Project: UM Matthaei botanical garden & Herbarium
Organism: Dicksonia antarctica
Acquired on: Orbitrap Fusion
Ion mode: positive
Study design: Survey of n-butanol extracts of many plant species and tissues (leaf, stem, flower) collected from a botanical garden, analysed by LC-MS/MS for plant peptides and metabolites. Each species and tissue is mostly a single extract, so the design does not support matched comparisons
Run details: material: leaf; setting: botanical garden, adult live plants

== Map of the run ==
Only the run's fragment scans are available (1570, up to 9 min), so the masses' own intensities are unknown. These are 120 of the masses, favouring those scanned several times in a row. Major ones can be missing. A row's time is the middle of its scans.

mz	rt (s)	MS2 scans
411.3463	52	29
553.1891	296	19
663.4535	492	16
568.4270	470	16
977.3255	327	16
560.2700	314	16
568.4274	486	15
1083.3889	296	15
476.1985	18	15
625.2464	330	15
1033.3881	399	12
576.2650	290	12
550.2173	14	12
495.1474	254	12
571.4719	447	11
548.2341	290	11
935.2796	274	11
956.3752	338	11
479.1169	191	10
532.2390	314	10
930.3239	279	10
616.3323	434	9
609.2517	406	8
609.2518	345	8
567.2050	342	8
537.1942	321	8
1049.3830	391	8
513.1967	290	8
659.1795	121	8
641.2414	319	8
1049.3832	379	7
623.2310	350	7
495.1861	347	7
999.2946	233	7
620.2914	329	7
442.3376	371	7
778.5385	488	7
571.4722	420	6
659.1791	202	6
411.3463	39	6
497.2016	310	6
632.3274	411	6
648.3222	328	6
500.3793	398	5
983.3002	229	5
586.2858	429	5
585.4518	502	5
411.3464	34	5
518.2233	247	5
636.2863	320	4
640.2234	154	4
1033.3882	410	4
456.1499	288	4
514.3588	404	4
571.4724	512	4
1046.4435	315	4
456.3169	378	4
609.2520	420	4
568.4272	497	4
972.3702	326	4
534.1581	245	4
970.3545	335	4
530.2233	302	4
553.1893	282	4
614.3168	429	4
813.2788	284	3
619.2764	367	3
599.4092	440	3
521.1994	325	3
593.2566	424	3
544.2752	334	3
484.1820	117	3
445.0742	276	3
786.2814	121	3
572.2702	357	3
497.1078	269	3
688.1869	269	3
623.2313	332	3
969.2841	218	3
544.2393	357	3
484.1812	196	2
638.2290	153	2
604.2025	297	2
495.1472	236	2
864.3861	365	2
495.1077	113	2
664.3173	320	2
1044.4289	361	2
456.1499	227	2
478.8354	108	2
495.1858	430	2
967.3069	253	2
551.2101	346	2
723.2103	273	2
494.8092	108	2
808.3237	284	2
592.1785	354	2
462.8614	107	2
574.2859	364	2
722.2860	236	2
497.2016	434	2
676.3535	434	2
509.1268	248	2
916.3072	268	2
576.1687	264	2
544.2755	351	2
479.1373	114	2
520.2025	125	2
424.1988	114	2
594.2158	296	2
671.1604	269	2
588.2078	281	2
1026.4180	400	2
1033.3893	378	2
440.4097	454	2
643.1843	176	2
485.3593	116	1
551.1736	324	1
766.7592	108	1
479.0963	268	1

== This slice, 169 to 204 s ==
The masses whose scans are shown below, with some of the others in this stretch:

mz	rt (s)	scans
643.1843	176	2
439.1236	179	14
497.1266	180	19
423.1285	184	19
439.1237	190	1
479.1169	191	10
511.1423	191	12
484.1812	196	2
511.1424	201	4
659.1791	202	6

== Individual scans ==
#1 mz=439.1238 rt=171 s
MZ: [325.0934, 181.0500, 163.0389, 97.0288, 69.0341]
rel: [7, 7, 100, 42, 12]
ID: Ion C20H23O11+, likely [M+H]+ of C20H22O11; structure open. Estimated probability 0.82.
Assigned peaks:
- m/z 325.0934 C15H17O8+ (C5H6O3 lost)
- m/z 181.0500 C9H9O4+
- m/z 97.0288 C5H5O2+
- m/z 69.0341 C4H5O+
Ranked candidates for C20H22O11 [M+H]+:
- O=C(C=Cc1ccc(O)c(O)c1)OCC1OC(OCC2=CCOC2=O)C(O)C(O)C1O (in silico): 0.14
- not listed: 0.86

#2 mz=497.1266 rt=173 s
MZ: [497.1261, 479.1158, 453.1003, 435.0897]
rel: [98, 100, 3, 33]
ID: Ion formula probably C20H26NaO13+. Another ion of the same compound would help confirm this. Estimated probability 0.86.
Assigned peaks:
- m/z 497.1261 C20H26NaO13+ (precursor)
- m/z 479.1158 C20H24NaO12+ (H2O lost)
- m/z 435.0897 C18H20NaO11+ (C2H6O2 lost)

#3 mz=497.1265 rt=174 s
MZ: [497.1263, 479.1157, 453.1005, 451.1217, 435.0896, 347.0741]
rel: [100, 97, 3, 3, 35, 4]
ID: Ion formula C20H26NaO13+; adduct and structure open. Another ion of the same compound would help confirm this. Estimated probability 0.92.
Assigned peaks:
- m/z 497.1263 C20H26NaO13+ (precursor)
- m/z 479.1157 C20H24NaO12+ (H2O lost)
- m/z 435.0896 C18H20NaO11+ (C2H6O2 lost)

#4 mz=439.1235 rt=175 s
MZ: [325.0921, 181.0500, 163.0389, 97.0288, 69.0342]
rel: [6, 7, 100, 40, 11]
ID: Ion C20H23O11+, likely [M+H]+ of C20H22O11; structure open. Estimated probability 0.82.
Assigned peaks:
- m/z 325.0921 C15H17O8+ (C5H6O3 lost)
- m/z 181.0500 C9H9O4+
- m/z 97.0288 C5H5O2+
- m/z 69.0342 C4H5O+
Ranked candidates for C20H22O11 [M+H]+:
- O=C(C=Cc1ccc(O)c(O)c1)OCC1OC(OCC2=CCOC2=O)C(O)C(O)C1O (in silico): 0.14
- not listed: 0.86

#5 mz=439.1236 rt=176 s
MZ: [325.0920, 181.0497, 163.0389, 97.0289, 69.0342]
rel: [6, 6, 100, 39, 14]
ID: Ion C20H23O11+, likely [M+H]+ of C20H22O11; structure open. Estimated probability 0.82.
Assigned peaks:
- m/z 325.0920 C15H17O8+ (C5H6O3 lost)
- m/z 181.0497 C9H9O4+
- m/z 97.0289 C5H5O2+
- m/z 69.0342 C4H5O+
Ranked candidates for C20H22O11 [M+H]+:
- O=C(C=Cc1ccc(O)c(O)c1)OCC1OC(OCC2=CCOC2=O)C(O)C(O)C1O (in silico): 0.14
- not listed: 0.86

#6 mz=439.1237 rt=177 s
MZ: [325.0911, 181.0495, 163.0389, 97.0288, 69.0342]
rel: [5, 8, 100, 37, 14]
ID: Ion C20H23O11+, likely [M+H]+ of C20H22O11; structure open. Estimated probability 0.82.
Assigned peaks:
- m/z 325.0911 C15H17O8+ (C5H6O3 lost)
- m/z 181.0495 C9H9O4+
- m/z 97.0288 C5H5O2+
- m/z 69.0342 C4H5O+
Ranked candidates for C20H22O11 [M+H]+:
- O=C(C=Cc1ccc(O)c(O)c1)OCC1OC(OCC2=CCOC2=O)C(O)C(O)C1O (in silico): 0.14
- not listed: 0.86

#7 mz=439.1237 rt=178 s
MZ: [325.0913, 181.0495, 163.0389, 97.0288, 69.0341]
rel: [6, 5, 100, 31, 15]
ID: Ion C20H23O11+, likely [M+H]+ of C20H22O11; structure open. Estimated probability 0.82.
Assigned peaks:
- m/z 325.0913 C15H17O8+ (C5H6O3 lost)
- m/z 181.0495 C9H9O4+
- m/z 97.0288 C5H5O2+
- m/z 69.0341 C4H5O+
Ranked candidates for C20H22O11 [M+H]+:
- O=C(C=Cc1ccc(O)c(O)c1)OCC1OC(OCC2=CCOC2=O)C(O)C(O)C1O (in silico): 0.14
- not listed: 0.86

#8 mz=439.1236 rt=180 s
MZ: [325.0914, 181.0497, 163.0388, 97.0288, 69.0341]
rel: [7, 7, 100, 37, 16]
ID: Ion C20H23O11+, likely [M+H]+ of C20H22O11; structure open. Estimated probability 0.82.
Assigned peaks:
- m/z 325.0914 C15H17O8+ (C5H6O3 lost)
- m/z 181.0497 C9H9O4+
- m/z 97.0288 C5H5O2+
- m/z 69.0341 C4H5O+
Ranked candidates for C20H22O11 [M+H]+:
- O=C(C=Cc1ccc(O)c(O)c1)OCC1OC(OCC2=CCOC2=O)C(O)C(O)C1O (in silico): 0.14
- not listed: 0.86

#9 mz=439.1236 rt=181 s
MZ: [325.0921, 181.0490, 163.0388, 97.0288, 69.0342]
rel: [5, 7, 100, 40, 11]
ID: Ion C20H23O11+, likely [M+H]+ of C20H22O11; structure open. Estimated probability 0.82.
Assigned peaks:
- m/z 325.0921 C15H17O8+ (C5H6O3 lost)
- m/z 181.0490 C9H9O4+
- m/z 97.0288 C5H5O2+
- m/z 69.0342 C4H5O+
Ranked candidates for C20H22O11 [M+H]+:
- O=C(C=Cc1ccc(O)c(O)c1)OCC1OC(OCC2=CCOC2=O)C(O)C(O)C1O (in silico): 0.14
- not listed: 0.86

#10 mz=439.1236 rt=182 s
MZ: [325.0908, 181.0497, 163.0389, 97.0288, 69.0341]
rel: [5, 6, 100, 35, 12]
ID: Ion C20H23O11+, likely [M+H]+ of C20H22O11; structure open. Estimated probability 0.82.
Assigned peaks:
- m/z 325.0908 C15H17O8+ (C5H6O3 lost)
- m/z 181.0497 C9H9O4+
- m/z 97.0288 C5H5O2+
- m/z 69.0341 C4H5O+
Ranked candidates for C20H22O11 [M+H]+:
- O=C(C=Cc1ccc(O)c(O)c1)OCC1OC(OCC2=CCOC2=O)C(O)C(O)C1O (in silico): 0.14
- not listed: 0.86

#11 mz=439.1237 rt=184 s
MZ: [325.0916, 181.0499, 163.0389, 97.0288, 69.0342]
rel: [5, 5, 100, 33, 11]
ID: Ion C20H23O11+, likely [M+H]+ of C20H22O11; structure open. Estimated probability 0.82.
Assigned peaks:
- m/z 325.0916 C15H17O8+ (C5H6O3 lost)
- m/z 181.0499 C9H9O4+
- m/z 97.0288 C5H5O2+
- m/z 69.0342 C4H5O+
Ranked candidates for C20H22O11 [M+H]+:
- O=C(C=Cc1ccc(O)c(O)c1)OCC1OC(OCC2=CCOC2=O)C(O)C(O)C1O (in silico): 0.14
- not listed: 0.86

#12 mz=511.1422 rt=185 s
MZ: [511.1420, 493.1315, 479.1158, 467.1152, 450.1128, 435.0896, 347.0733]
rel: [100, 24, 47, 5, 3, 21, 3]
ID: Ion formula probably C21H28NaO13+. Estimated probability 0.62.
Assigned peaks:
- m/z 511.1420 C21H28NaO13+ (precursor)
- m/z 493.1315 C21H26NaO12+ (H2O lost)
- m/z 479.1158 C20H24NaO12+ (CH4O lost)
- m/z 467.1152 C19H24NaO12+ (C2H4O lost)
- m/z 435.0896 C18H20NaO11+ (C3H8O2 lost)
- m/z 347.0733 C15H16NaO8+ (C6H12O5 lost)

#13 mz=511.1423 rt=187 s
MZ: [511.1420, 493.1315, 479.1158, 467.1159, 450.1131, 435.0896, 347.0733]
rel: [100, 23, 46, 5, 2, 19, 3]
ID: Ion formula probably C21H28NaO13+. Estimated probability 0.62.
Assigned peaks:
- m/z 511.1420 C21H28NaO13+ (precursor)
- m/z 493.1315 C21H26NaO12+ (H2O lost)
- m/z 479.1158 C20H24NaO12+ (CH4O lost)
- m/z 467.1159 C19H24NaO12+ (C2H4O lost)
- m/z 435.0896 C18H20NaO11+ (C3H8O2 lost)
- m/z 347.0733 C15H16NaO8+ (C6H12O5 lost)

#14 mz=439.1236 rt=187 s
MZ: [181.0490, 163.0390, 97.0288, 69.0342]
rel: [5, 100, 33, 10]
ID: Ion C20H23O11+, likely [M+H]+ of C20H22O11; structure open. Estimated probability 0.82.
Assigned peaks:
- m/z 181.0490 C9H9O4+
- m/z 97.0288 C5H5O2+
- m/z 69.0342 C4H5O+
Ranked candidates for C20H22O11 [M+H]+:
- O=C(C=Cc1ccc(O)c(O)c1)OCC1OC(OCC2=CCOC2=O)C(O)C(O)C1O (in silico): 0.14
- not listed: 0.86

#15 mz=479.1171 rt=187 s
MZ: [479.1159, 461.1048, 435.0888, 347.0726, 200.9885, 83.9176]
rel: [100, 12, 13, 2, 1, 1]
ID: Ion formula probably C22H23O12+. A better scan would help confirm this.

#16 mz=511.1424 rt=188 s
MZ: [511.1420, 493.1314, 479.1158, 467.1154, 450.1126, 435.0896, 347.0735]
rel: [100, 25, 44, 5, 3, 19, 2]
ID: Ion formula probably C21H28NaO13+. Estimated probability 0.62.
Assigned peaks:
- m/z 511.1420 C21H28NaO13+ (precursor)
- m/z 493.1314 C21H26NaO12+ (H2O lost)
- m/z 479.1158 C20H24NaO12+ (CH4O lost)
- m/z 467.1154 C19H24NaO12+ (C2H4O lost)
- m/z 435.0896 C18H20NaO11+ (C3H8O2 lost)
- m/z 347.0735 C15H16NaO8+ (C6H12O5 lost)

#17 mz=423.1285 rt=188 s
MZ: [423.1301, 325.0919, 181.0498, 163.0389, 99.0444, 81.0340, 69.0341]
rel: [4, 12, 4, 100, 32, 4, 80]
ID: Tentatively C=C(CCO)C(=O)OCC1OC(OC(=O)C=Cc2ccc(O)c(O)c2)C(O)C(O)C1O or a related isomer (C20H24O11, [M+H-H2O]+). Estimated probability 0.51.
Assigned peaks:
- m/z 423.1301 C20H23O10+ (precursor)
- m/z 325.0919 C15H17O8+ (C5H6O2 lost)
- m/z 99.0444 C5H7O2+
- m/z 69.0341 C4H5O+
Ranked candidates for C20H24O11 [M+H-H2O]+:
- C=C(CCO)C(=O)OCC1OC(OC(=O)C=Cc2ccc(O)c(O)c2)C(O)C(O)C1O: 0.41
- not listed: 0.59

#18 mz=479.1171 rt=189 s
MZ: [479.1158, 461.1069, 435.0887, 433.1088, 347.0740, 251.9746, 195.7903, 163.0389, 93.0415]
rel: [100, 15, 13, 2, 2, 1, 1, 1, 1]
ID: Losses from the precursor: H2O to 461.1069, C5H8O4 to 347.0740. Candidate ion formulas, none certain: C20H24NaO12+ 0.54. Top candidate: [M+Na]+ of C20H24O12. Under C20H24NaO12+: assigned ions: 461.1069 C20H22NaO11+, 435.0887 C18H20NaO11+, 433.1088 C19H22NaO10+, 347.0740 C15H16NaO8+.

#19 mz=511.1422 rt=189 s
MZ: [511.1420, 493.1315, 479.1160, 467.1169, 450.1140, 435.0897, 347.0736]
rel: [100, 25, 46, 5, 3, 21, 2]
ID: Ion formula probably C21H28NaO13+. Estimated probability 0.62.
Assigned peaks:
- m/z 511.1420 C21H28NaO13+ (precursor)
- m/z 493.1315 C21H26NaO12+ (H2O lost)
- m/z 479.1160 C20H24NaO12+ (CH4O lost)
- m/z 435.0897 C18H20NaO11+ (C3H8O2 lost)
- m/z 347.0736 C15H16NaO8+ (C6H12O5 lost)

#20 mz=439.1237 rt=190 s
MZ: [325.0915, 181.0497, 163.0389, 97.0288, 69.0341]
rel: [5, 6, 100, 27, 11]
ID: Ion C20H23O11+, likely [M+H]+ of C20H22O11; structure open. Estimated probability 0.82.
Assigned peaks:
- m/z 325.0915 C15H17O8+ (C5H6O3 lost)
- m/z 181.0497 C9H9O4+
- m/z 97.0288 C5H5O2+
- m/z 69.0341 C4H5O+
Ranked candidates for C20H22O11 [M+H]+:
- O=C(C=Cc1ccc(O)c(O)c1)OCC1OC(OCC2=CCOC2=O)C(O)C(O)C1O (in silico): 0.14
- not listed: 0.86

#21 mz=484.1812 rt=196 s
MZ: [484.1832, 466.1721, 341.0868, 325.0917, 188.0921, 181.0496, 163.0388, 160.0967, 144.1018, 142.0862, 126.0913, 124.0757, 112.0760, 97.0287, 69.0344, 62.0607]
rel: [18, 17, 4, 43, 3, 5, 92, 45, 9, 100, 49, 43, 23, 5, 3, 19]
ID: Ion formula C22H30NO11+; adduct and structure open. Estimated probability 0.99.
Assigned peaks:
- m/z 484.1832 C22H30NO11+ (precursor)
- m/z 466.1721 C22H28NO10+ (H2O lost)
- m/z 341.0868 C15H17O9+ (C7H13NO2 lost)
- m/z 325.0917 C15H17O8+ (C7H13NO3 lost)
- m/z 181.0496 C9H9O4+
- m/z 160.0967 C7H14NO3+
- m/z 144.1018 C7H14NO2+
- m/z 142.0862 C7H12NO2+
- m/z 126.0913 C7H12NO+
- m/z 124.0757 C7H10NO+
- m/z 112.0760 C6H10NO+
- m/z 97.0287 C5H5O2+
- m/z 62.0607 C2H8NO+

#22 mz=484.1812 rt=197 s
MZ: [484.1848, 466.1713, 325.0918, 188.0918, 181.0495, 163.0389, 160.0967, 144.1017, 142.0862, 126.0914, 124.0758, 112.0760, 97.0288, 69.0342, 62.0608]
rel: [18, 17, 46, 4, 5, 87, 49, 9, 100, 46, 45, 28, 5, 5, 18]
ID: Ion formula C22H30NO11+; adduct and structure open. Estimated probability 0.99.
Assigned peaks:
- m/z 484.1848 C22H30NO11+ (precursor)
- m/z 466.1713 C22H28NO10+ (H2O lost)
- m/z 325.0918 C15H17O8+ (C7H13NO3 lost)
- m/z 188.0918 C8H14NO4+
- m/z 181.0495 C9H9O4+
- m/z 160.0967 C7H14NO3+
- m/z 144.1017 C7H14NO2+
- m/z 142.0862 C7H12NO2+
- m/z 126.0914 C7H12NO+
- m/z 124.0758 C7H10NO+
- m/z 112.0760 C6H10NO+
- m/z 97.0288 C5H5O2+
- m/z 69.0342 C4H5O+
- m/z 62.0608 C2H8NO+

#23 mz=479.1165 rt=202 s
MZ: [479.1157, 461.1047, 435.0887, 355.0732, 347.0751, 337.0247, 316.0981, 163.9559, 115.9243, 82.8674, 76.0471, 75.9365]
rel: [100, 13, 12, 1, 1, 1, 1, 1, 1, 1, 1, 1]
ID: Losses from the precursor: H2O to 461.1047, C5H8O4 to 347.0751.

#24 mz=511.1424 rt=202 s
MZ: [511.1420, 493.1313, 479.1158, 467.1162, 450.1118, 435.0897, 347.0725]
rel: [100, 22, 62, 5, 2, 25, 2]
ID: Ion formula probably C21H28NaO13+. Estimated probability 0.62.
Assigned peaks:
- m/z 511.1420 C21H28NaO13+ (precursor)
- m/z 493.1313 C21H26NaO12+ (H2O lost)
- m/z 479.1158 C20H24NaO12+ (CH4O lost)
- m/z 467.1162 C19H24NaO12+ (C2H4O lost)
- m/z 435.0897 C18H20NaO11+ (C3H8O2 lost)
- m/z 347.0725 C15H16NaO8+ (C6H12O5 lost)

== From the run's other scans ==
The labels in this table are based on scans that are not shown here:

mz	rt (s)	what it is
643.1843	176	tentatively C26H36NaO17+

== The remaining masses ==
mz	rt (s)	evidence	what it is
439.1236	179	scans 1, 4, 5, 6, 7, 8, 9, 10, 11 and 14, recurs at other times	probably C20H22O11 [M+H]+ (perhaps background, or a peak's tail)
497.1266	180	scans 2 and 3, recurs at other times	tentatively C20H26NaO13+ (perhaps background, or a peak's tail)
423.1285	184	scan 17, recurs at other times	tentatively C=C(CCO)C(=O)OCC1OC(OC(=O)C=Cc2ccc(O)c(O)c2)C(O)C(O)C1O or an isomer, C20H24O11 [M+H-H2O]+ (perhaps background, or a peak's tail)
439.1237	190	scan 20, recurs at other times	probably C20H22O11 [M+H]+ (perhaps background, or a peak's tail)
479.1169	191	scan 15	tentatively C22H23O12+
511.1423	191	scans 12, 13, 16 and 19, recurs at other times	tentatively C21H28NaO13+ (perhaps background, or a peak's tail)
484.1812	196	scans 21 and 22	C22H30NO11+
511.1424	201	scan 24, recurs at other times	tentatively C21H28NaO13+ (perhaps background, or a peak's tail)
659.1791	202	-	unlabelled